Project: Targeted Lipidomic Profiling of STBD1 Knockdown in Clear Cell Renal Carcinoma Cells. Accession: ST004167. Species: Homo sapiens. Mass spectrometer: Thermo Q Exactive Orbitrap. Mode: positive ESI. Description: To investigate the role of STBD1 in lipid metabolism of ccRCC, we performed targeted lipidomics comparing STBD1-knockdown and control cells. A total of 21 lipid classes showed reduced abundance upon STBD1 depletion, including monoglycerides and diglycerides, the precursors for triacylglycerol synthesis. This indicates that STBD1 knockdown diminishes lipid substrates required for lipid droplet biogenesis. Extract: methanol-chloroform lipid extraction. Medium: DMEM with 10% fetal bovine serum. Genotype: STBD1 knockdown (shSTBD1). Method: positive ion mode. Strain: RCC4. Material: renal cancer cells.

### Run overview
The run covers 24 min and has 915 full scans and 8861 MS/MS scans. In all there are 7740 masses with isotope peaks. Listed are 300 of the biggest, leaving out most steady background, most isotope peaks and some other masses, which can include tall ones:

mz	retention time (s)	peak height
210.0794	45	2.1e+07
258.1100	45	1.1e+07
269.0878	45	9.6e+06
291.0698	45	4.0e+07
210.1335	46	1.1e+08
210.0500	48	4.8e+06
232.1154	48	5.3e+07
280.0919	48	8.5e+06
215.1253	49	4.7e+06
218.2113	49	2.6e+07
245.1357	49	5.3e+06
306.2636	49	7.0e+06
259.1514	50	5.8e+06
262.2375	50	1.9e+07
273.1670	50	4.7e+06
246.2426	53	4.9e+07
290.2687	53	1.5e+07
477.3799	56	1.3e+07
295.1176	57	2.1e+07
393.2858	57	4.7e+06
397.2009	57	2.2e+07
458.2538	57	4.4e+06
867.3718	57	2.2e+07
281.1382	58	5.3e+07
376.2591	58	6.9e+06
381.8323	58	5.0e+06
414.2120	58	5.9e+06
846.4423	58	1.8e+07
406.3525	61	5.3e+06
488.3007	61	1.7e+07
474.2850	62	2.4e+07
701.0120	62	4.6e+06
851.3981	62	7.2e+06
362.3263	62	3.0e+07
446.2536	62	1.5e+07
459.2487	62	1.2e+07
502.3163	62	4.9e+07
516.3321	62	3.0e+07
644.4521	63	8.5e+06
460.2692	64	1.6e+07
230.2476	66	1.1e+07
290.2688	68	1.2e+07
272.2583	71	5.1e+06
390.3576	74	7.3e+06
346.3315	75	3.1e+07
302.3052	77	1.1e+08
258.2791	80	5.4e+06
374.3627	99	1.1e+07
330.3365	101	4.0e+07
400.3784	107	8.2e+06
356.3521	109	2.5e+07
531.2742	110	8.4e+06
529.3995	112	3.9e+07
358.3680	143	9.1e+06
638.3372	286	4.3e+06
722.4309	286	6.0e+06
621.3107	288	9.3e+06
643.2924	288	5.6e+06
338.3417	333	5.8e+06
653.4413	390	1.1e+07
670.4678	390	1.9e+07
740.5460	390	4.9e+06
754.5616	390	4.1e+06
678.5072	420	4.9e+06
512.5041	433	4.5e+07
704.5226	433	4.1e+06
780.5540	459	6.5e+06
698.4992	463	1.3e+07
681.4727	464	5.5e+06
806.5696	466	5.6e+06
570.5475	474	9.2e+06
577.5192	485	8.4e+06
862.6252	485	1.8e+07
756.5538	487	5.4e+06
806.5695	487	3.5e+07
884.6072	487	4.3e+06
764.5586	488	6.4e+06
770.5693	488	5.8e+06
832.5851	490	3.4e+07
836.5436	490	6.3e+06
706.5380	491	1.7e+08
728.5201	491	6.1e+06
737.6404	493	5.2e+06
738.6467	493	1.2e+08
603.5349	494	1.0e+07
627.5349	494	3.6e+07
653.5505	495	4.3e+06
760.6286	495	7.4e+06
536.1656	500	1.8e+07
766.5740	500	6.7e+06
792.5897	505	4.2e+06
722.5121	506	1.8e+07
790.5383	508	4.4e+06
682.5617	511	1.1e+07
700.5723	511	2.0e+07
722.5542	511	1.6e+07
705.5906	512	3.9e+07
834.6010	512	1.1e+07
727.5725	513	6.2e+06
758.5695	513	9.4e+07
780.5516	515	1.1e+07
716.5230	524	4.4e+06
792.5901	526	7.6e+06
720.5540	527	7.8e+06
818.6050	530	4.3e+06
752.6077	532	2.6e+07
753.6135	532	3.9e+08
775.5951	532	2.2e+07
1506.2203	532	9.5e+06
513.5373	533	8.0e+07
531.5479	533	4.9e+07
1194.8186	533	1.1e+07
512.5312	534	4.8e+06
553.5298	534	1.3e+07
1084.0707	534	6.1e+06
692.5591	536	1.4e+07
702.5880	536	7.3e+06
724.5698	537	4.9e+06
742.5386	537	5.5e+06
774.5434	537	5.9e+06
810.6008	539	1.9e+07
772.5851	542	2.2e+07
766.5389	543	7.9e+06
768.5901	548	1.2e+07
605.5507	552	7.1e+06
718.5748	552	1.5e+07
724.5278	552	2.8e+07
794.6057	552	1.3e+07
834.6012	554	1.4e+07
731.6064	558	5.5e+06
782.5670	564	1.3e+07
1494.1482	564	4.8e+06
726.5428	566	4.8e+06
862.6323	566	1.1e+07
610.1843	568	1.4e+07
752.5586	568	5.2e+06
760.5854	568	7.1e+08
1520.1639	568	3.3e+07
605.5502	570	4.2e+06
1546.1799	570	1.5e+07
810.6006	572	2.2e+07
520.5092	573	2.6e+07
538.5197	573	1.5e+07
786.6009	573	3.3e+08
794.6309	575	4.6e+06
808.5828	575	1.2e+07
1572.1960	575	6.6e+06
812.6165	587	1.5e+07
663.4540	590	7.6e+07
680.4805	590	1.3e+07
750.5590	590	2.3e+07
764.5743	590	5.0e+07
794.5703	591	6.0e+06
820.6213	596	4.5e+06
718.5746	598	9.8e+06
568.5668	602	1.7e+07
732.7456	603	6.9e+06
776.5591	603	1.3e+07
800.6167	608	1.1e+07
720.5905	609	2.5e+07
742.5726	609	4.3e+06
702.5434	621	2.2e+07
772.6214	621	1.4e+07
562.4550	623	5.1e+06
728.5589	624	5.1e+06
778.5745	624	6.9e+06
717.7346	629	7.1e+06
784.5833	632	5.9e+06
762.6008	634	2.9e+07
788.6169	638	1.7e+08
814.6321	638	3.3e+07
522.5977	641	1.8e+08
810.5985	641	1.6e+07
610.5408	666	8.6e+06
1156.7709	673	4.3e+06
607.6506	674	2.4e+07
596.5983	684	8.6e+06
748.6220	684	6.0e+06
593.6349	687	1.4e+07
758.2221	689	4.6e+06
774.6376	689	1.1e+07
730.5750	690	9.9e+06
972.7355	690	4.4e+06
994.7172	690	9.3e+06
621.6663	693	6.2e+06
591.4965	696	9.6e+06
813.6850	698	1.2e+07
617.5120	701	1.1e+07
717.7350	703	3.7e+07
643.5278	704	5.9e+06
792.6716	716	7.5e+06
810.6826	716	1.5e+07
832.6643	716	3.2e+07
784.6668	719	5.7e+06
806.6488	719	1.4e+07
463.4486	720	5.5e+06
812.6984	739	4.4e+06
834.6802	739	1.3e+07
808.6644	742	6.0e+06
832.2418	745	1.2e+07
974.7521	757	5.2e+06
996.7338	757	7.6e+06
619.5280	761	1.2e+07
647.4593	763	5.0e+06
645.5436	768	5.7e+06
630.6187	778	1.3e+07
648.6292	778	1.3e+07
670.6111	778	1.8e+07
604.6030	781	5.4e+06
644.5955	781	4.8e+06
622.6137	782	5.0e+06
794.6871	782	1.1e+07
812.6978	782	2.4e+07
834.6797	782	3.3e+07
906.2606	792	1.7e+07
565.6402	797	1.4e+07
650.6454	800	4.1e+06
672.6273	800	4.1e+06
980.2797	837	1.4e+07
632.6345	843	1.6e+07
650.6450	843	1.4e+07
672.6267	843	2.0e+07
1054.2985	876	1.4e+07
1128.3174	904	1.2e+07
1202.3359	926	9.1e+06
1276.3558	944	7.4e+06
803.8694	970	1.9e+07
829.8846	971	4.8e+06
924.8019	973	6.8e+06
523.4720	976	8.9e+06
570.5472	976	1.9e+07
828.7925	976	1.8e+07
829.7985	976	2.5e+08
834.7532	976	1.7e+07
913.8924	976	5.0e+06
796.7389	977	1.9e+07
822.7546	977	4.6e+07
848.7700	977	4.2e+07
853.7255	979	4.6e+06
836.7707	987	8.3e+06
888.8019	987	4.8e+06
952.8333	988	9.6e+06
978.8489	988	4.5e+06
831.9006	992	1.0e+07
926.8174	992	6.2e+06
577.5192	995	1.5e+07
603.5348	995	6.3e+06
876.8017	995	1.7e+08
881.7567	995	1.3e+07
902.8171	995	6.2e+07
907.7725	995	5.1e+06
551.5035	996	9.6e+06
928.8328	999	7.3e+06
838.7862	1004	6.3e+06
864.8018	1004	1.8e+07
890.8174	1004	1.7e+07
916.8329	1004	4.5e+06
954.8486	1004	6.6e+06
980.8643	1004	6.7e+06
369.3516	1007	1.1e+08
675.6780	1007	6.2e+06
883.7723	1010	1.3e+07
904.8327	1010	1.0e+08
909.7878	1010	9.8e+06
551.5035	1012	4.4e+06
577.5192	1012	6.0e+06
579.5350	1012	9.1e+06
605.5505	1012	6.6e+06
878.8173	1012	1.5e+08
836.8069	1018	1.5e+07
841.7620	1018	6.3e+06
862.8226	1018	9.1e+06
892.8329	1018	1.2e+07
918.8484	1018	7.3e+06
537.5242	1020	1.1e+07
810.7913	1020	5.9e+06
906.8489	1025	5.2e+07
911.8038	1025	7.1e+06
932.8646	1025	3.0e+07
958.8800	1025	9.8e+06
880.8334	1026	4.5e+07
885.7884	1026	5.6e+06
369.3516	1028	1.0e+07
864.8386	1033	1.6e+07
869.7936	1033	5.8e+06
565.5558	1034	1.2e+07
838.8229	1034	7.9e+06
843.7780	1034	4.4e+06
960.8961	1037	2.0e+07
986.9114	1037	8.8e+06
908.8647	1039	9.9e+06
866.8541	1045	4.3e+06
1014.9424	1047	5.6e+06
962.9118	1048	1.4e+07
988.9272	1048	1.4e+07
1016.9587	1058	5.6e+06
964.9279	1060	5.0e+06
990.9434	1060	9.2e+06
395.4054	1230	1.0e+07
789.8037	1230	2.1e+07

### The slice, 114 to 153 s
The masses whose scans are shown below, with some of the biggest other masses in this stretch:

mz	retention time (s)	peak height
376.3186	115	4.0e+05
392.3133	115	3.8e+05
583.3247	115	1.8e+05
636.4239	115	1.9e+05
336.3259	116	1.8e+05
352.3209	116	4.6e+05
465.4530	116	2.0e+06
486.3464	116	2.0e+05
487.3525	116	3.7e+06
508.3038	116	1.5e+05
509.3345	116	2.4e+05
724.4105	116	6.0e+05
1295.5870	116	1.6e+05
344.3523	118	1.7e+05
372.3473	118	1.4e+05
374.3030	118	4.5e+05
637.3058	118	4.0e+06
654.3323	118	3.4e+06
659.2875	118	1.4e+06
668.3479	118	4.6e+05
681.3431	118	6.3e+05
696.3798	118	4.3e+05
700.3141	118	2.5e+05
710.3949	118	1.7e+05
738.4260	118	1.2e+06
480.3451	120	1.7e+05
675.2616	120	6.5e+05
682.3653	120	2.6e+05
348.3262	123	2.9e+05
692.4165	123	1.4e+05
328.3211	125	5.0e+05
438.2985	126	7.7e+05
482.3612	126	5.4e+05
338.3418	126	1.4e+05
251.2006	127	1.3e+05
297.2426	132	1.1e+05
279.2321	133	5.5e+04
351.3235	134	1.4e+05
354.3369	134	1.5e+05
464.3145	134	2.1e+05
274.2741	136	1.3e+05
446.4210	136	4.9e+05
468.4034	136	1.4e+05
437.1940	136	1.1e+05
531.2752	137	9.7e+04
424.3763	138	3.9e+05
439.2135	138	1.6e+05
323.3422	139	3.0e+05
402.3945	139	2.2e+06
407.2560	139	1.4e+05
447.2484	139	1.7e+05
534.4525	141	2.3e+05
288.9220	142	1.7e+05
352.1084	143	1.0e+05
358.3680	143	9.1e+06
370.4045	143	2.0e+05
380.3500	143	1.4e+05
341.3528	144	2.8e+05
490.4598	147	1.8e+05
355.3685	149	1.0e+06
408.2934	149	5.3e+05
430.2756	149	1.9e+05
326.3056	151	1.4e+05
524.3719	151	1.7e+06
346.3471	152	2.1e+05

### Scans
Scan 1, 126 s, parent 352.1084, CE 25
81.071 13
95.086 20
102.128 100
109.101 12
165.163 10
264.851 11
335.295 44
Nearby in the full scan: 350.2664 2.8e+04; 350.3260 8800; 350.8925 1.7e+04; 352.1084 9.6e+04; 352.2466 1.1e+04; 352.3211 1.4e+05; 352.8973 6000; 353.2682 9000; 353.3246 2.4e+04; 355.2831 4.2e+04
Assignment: Fragments with one fitting formula: 109.101 C8H13+, 102.128 C6H16N+, 95.086 C7H11+, 81.071 C6H9+. No formula scored well. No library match. The spectrum may be mixed.

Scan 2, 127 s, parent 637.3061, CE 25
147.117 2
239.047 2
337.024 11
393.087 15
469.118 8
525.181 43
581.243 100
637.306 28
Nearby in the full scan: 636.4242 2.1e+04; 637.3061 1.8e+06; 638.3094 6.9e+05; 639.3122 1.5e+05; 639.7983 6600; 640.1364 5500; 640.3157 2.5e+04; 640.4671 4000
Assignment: Best ion formula, uncertain: C33H51O8P2+. This ion alone may not settle the call.

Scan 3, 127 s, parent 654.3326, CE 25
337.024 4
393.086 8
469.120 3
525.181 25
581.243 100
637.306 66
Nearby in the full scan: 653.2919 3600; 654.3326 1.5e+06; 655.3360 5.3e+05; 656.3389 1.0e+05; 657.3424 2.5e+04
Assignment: Elutes with scan 2, and together they fit one molecule, C33H50O8P2, as [M+H]+ there and [M+NH4]+ here. That would make the ion C33H54NO8P2+.

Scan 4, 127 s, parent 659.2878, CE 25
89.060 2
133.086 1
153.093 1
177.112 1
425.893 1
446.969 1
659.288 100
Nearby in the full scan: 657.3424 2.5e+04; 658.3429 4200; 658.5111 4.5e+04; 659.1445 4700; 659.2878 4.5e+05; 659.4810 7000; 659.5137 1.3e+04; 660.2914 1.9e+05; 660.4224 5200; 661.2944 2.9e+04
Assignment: Comes out with scan 2, and the two masses fit one molecule, C33H50O8P2, as [M+H]+ there and [M+Na]+ here. That would make the ion C33H50NaO8P2+.

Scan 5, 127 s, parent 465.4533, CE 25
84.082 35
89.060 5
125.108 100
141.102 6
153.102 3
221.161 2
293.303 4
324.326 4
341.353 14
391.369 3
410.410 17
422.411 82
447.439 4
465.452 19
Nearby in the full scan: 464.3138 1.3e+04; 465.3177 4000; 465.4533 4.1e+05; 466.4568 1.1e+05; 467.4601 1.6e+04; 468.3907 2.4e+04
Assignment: Fragments with one fitting formula: 125.108 C7H13N2+, 84.082 C5H10N+. Often a marker: 84.082 (lysine or pipecolate immonium); isomers are possible. No formula scored well. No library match.

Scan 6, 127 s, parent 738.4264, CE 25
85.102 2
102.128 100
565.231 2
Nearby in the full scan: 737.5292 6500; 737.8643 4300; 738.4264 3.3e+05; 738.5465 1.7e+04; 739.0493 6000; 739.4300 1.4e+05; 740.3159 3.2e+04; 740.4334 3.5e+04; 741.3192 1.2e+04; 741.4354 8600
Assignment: Fragments with one fitting formula: 102.128 C6H16N+. Formula candidates: C35H64NO15+ 0.20. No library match.

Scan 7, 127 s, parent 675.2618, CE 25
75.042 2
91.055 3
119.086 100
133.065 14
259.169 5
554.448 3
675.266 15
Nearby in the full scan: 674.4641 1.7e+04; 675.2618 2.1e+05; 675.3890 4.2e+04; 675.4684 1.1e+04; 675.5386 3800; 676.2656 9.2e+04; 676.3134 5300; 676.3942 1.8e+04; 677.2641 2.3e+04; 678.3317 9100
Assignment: Appears at about the same time as scan 2, and the two masses fit one molecule, C33H50O8P2, as [M+H]+ there and [M+K]+ here. [M+K]+ of C33H50O8P2; best candidate, uncertain: CC(C)(C)c1ccc(OP2(=O)OCC3(CO2)COP(=O)(Oc2ccc(C(C)(C)C)cc2C(C)(C)C)OC3)c(C(C)(C)C)c1. This ion alone may not settle the call.
Assigned peaks:
- 119.086 = C9H11+
- 133.065 = C9H9O+
- 675.266 = precursor

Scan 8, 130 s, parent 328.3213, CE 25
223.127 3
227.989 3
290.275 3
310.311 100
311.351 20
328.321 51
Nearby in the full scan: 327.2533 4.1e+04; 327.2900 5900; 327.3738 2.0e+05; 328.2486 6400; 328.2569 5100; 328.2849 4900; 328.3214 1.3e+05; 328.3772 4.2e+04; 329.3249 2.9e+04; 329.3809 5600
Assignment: Ion formula C20H42NO2+; adduct and structure open.

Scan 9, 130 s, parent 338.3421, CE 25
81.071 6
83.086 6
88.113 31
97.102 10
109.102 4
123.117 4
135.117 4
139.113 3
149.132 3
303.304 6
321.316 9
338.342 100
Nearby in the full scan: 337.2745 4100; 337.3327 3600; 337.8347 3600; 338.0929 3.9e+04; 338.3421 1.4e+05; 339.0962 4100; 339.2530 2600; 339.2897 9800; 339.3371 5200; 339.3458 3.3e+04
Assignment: Probably FA 22:1 amide, C22H43NO, as [M+H]+.
Assigned peaks:
- 81.071 = C6H9+
- 83.086 = C6H11+
- 88.113 = C5H14N+
- 97.102 = C7H13+
- 109.102 = C8H13+
- 123.117 = C9H15+
- 135.117 = C10H15+
- 139.113 = C9H15O+
- 149.132 = C11H17+
- 321.316 = C22H41O+
- 338.342 = precursor

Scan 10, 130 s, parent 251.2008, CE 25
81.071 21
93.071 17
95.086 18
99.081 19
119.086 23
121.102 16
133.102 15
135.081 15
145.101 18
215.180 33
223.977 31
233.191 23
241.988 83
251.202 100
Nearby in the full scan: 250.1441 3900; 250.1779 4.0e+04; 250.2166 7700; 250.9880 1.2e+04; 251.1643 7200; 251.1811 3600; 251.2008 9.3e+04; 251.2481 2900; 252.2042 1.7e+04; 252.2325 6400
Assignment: Ion formula C16H27O2+; adduct and structure open.
Assigned peaks:
- 81.071 = C6H9+
- 93.071 = C7H9+
- 95.086 = C7H11+
- 99.081 = C6H11O+
- 119.086 = C9H11+
- 121.102 = C9H13+
- 133.102 = C10H13+
- 135.081 = C9H11O+
- 215.180 = C16H23+
- 233.191 = C16H25O+
- 251.202 = precursor

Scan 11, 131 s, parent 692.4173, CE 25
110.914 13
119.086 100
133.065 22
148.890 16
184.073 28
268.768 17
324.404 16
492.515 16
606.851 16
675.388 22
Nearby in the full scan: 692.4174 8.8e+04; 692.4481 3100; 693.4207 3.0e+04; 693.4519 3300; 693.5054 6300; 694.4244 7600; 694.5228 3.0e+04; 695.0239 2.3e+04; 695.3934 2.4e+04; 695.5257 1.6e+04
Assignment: Fragments with one fitting formula: 133.065 C9H9O+, 119.086 C9H11+. No formula scored well. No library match.

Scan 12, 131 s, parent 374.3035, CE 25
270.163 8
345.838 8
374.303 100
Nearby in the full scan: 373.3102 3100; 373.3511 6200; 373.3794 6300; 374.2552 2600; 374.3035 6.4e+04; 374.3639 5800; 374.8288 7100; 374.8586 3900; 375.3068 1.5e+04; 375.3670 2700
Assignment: Ion formula C22H41NNaO2+; adduct and structure open. This ion alone may not settle the call.

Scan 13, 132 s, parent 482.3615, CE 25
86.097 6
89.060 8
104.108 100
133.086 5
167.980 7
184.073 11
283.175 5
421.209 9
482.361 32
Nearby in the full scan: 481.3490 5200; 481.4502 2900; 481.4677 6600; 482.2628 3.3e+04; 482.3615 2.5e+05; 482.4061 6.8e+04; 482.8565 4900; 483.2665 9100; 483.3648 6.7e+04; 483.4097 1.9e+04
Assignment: Tentatively the lipid LPC O-16:0 (C24H52NO6P, [M+H]+).
Assigned peaks:
- 86.097 = C5H12N+
- 104.108 = C5H14NO+
- 184.073 = C5H15NO4P+
- 482.361 = precursor

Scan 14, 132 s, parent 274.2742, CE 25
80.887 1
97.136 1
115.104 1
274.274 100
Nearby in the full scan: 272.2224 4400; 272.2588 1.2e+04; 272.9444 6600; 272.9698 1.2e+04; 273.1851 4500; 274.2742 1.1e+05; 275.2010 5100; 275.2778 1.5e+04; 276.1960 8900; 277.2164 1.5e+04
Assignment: Best ion formula, uncertain: C16H36NO2+.

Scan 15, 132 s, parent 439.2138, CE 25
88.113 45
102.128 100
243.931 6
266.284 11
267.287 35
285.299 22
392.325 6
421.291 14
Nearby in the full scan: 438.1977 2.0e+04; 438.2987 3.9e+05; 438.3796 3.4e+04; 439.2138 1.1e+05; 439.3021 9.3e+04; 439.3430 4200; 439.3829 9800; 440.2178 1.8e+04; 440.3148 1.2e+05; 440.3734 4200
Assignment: Fragments with one fitting formula: 102.128 C6H16N+, 88.113 C5H14N+. No formula scored well. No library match. The spectrum may be mixed.

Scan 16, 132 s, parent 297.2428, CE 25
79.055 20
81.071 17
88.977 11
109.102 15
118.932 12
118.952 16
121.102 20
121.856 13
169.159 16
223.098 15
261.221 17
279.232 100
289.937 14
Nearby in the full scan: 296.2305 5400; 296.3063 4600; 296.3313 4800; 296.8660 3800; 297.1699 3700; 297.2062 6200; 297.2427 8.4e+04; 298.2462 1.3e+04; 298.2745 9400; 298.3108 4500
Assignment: Ion formula C18H33O3+; adduct and structure open.

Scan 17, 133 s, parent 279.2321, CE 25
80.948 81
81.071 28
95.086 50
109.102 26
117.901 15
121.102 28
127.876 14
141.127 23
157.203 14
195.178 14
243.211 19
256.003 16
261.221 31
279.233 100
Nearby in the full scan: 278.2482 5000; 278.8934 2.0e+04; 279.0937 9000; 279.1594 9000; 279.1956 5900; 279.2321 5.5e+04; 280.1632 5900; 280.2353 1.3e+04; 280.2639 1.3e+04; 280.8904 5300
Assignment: Ion formula C18H31O2+; adduct and structure open. A better scan would help confirm this.

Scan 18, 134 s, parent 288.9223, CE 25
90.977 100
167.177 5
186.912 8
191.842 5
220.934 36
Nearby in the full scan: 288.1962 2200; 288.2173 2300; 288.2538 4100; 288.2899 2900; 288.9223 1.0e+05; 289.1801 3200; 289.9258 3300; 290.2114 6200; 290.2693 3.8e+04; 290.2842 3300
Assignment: Likely inorganic or metal-containing ion.

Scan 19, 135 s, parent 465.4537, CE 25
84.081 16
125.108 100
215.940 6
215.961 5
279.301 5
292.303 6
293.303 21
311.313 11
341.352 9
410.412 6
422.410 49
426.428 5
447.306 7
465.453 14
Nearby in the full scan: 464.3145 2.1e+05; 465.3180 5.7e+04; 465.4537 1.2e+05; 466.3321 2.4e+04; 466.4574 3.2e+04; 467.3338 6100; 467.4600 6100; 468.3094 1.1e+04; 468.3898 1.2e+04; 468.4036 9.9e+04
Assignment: Fragments with one fitting formula: 125.108 C7H13N2+, 84.081 C5H10N+. Often a marker: 84.081 (lysine or pipecolate immonium); isomers are possible. No formula scored well. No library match.

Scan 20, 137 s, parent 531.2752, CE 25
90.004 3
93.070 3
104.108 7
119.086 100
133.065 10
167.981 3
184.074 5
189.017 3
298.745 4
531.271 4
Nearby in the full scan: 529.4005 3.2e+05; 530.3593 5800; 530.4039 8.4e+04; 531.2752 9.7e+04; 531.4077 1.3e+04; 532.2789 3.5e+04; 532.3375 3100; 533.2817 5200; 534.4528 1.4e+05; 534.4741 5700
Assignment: Fragments with one fitting formula: 133.065 C9H9O+, 119.086 C9H11+, 104.108 C5H14NO+. No formula scored well. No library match.

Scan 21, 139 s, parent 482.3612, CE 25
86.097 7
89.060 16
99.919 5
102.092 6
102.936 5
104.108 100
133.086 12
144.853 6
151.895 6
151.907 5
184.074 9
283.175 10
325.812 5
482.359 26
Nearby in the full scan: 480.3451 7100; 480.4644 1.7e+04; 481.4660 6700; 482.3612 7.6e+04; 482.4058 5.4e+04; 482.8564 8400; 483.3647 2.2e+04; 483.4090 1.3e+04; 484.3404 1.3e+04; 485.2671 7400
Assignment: Formula candidates: C24H53NO6P+ 0.69. Top candidate: [M+H]+ of C24H52NO6P. If C24H53NO6P+: peaks explained: 184.074 C5H15NO4P+, 104.108 C5H14NO+, 102.092 C5H12NO+, 86.097 C5H12N+. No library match.

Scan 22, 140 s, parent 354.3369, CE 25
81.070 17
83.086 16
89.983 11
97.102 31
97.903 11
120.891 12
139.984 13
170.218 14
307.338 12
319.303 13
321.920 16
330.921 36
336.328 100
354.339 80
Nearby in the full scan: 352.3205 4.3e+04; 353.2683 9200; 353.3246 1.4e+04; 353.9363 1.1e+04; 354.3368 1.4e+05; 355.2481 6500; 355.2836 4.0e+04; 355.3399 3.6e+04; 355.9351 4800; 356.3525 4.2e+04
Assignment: Ion formula C22H44NO2+; adduct and structure open. A better scan would help confirm this.
Assigned peaks:
- 81.070 = C6H9+
- 83.086 = C6H11+
- 97.102 = C7H13+
- 336.328 = C22H42NO+
- 354.339 = precursor

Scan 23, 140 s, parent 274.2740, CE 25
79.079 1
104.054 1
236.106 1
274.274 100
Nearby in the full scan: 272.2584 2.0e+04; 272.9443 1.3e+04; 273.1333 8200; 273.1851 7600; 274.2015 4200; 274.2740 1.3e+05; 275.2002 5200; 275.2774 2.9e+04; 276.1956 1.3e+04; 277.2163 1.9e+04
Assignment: Best ion formula, uncertain: C16H36NO2+.

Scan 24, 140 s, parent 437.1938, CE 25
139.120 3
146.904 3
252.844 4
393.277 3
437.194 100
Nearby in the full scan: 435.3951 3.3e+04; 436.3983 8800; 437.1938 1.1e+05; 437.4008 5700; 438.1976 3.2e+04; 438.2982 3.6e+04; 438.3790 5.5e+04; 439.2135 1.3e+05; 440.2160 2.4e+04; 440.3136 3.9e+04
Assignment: Ion formula C24H30NaO6+; adduct and structure open. This ion alone may not settle the call.

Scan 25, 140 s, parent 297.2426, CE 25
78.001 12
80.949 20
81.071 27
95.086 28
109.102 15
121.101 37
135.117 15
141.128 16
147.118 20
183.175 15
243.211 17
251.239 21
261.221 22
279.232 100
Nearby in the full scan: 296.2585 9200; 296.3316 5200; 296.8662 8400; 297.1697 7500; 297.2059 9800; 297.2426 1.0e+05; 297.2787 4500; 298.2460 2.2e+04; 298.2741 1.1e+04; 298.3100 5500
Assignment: Ion formula C18H33O3+; adduct and structure open.
Assigned peaks:
- 81.071 = C6H9+
- 95.086 = C7H11+
- 109.102 = C8H13+
- 121.101 = C9H13+
- 135.117 = C10H15+
- 141.128 = C9H17O+
- 147.118 = C11H15+
- 183.175 = C12H23O+
- 243.211 = C18H27+
- 251.239 = C17H31O+

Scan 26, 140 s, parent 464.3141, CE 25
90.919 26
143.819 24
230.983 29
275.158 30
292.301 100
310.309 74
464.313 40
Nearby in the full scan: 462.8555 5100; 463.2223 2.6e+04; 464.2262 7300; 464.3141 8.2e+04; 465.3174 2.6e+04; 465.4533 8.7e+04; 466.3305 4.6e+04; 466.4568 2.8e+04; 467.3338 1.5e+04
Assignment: Ion formula C23H47NO6P+; adduct and structure open. A better scan would help confirm this.

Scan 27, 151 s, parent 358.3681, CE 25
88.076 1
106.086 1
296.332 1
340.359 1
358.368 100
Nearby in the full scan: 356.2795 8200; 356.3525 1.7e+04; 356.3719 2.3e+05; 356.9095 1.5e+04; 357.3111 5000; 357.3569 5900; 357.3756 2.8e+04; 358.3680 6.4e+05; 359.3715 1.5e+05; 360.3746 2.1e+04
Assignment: Ion formula C22H48NO2+; adduct and structure open.
Assigned peaks:
- 296.332 = C20H42N+
- 340.359 = C22H46NO+
- 358.368 = precursor

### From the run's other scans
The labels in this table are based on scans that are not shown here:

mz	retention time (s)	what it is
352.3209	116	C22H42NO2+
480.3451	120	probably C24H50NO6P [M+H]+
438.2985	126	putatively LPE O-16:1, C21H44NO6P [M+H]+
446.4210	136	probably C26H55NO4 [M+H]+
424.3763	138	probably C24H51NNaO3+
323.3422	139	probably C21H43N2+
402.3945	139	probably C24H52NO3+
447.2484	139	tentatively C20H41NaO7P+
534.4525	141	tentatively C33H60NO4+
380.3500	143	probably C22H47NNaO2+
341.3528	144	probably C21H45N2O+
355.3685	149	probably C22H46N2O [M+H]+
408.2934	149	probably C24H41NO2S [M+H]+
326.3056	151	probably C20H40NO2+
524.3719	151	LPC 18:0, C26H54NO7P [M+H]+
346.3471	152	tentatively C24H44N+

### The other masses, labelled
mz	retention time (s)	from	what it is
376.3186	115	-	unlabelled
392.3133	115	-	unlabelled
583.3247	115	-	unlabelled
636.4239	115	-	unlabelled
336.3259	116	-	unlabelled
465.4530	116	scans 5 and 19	unlabelled
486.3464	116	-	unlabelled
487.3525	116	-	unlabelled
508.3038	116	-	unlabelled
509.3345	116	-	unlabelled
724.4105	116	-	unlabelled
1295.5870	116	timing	probably [2M+Na]+ of the molecule that gives 675.2616 (C33H50O8P2), usually a lab contaminant
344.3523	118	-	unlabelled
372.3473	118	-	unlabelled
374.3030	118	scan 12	probably C22H41NNaO2+
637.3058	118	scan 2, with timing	probably [M+H]+ of the molecule that gives 675.2616 (C33H50O8P2), usually a lab contaminant
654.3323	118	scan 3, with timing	probably [M+NH4]+ of the molecule that gives 675.2616 (C33H50O8P2), usually a lab contaminant
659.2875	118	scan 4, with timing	probably [M+Na]+ of the molecule that gives 675.2616 (C33H50O8P2), usually a lab contaminant
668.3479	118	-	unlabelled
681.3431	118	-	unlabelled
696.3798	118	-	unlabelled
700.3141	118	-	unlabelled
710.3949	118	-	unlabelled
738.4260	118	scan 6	unlabelled
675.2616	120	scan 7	tentatively CC(C)(C)c1ccc(OP2(=O)OCC3(CO2)COP(=O)(Oc2ccc(C(C)(C)C)cc2C(C)(C)C)OC3)c(C(C)(C)C)c1, C33H50O8P2 [M+K]+, usually a lab contaminant
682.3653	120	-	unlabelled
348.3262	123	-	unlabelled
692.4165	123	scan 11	unlabelled
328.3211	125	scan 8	probably C20H42NO2+
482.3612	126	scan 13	tentatively LPC O-16:0, C24H52NO6P [M+H]+
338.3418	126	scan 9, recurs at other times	likely FA 22:1 amide, C22H43NO [M+H]+, usually a lab contaminant (perhaps background, or a peak's tail)
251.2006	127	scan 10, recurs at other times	C16H27O2+ (perhaps background, or a peak's tail)
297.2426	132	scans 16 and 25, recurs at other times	probably C18H33O3+ (perhaps background, or a peak's tail)
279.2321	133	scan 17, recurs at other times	probably C18H31O2+ (perhaps background, or a peak's tail)
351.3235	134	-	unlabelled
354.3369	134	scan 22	probably C22H44NO2+
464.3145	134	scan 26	probably C23H47NO6P+
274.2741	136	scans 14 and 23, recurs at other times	tentatively C16H36NO2+ (perhaps background, or a peak's tail)
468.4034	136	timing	probably [M+Na]+ of the molecule that gives 446.4210 (C26H55NO4)
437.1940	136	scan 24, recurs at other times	probably C24H30NaO6+ (perhaps background, or a peak's tail)
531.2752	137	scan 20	unlabelled
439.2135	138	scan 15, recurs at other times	unlabelled (perhaps background, or a peak's tail)
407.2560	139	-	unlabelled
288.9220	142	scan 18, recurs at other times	probably an inorganic or metal-containing ion (perhaps background, or a peak's tail)
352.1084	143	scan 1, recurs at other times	unlabelled (perhaps background, or a peak's tail)
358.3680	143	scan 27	C22H48NO2+
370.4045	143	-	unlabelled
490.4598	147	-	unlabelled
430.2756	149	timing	probably [M+Na]+ of the molecule that gives 408.2934 (C24H41NO2S)

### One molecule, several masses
- At 120 s, 5 masses probably come from one molecule, tentatively CC(C)(C)c1ccc(OP2(=O)OCC3(CO2)COP(=O)(Oc2ccc(C(C)(C)C)cc2C(C)(C)C)OC3)c(C(C)(C)C)c1 (C33H50O8P2), usually a lab contaminant: 675.2616 [M+K]+, 637.3058 [M+H]+, 659.2875 [M+Na]+, 654.3323 [M+NH4]+ and 1295.5870 [2M+Na]+.
- At 136 s, 2 masses probably come from one molecule, C26H55NO4: 446.4210 [M+H]+ and 468.4034 [M+Na]+.
- At 149 s, 2 masses probably come from one molecule, C24H41NO2S: 408.2934 [M+H]+ and 430.2756 [M+Na]+.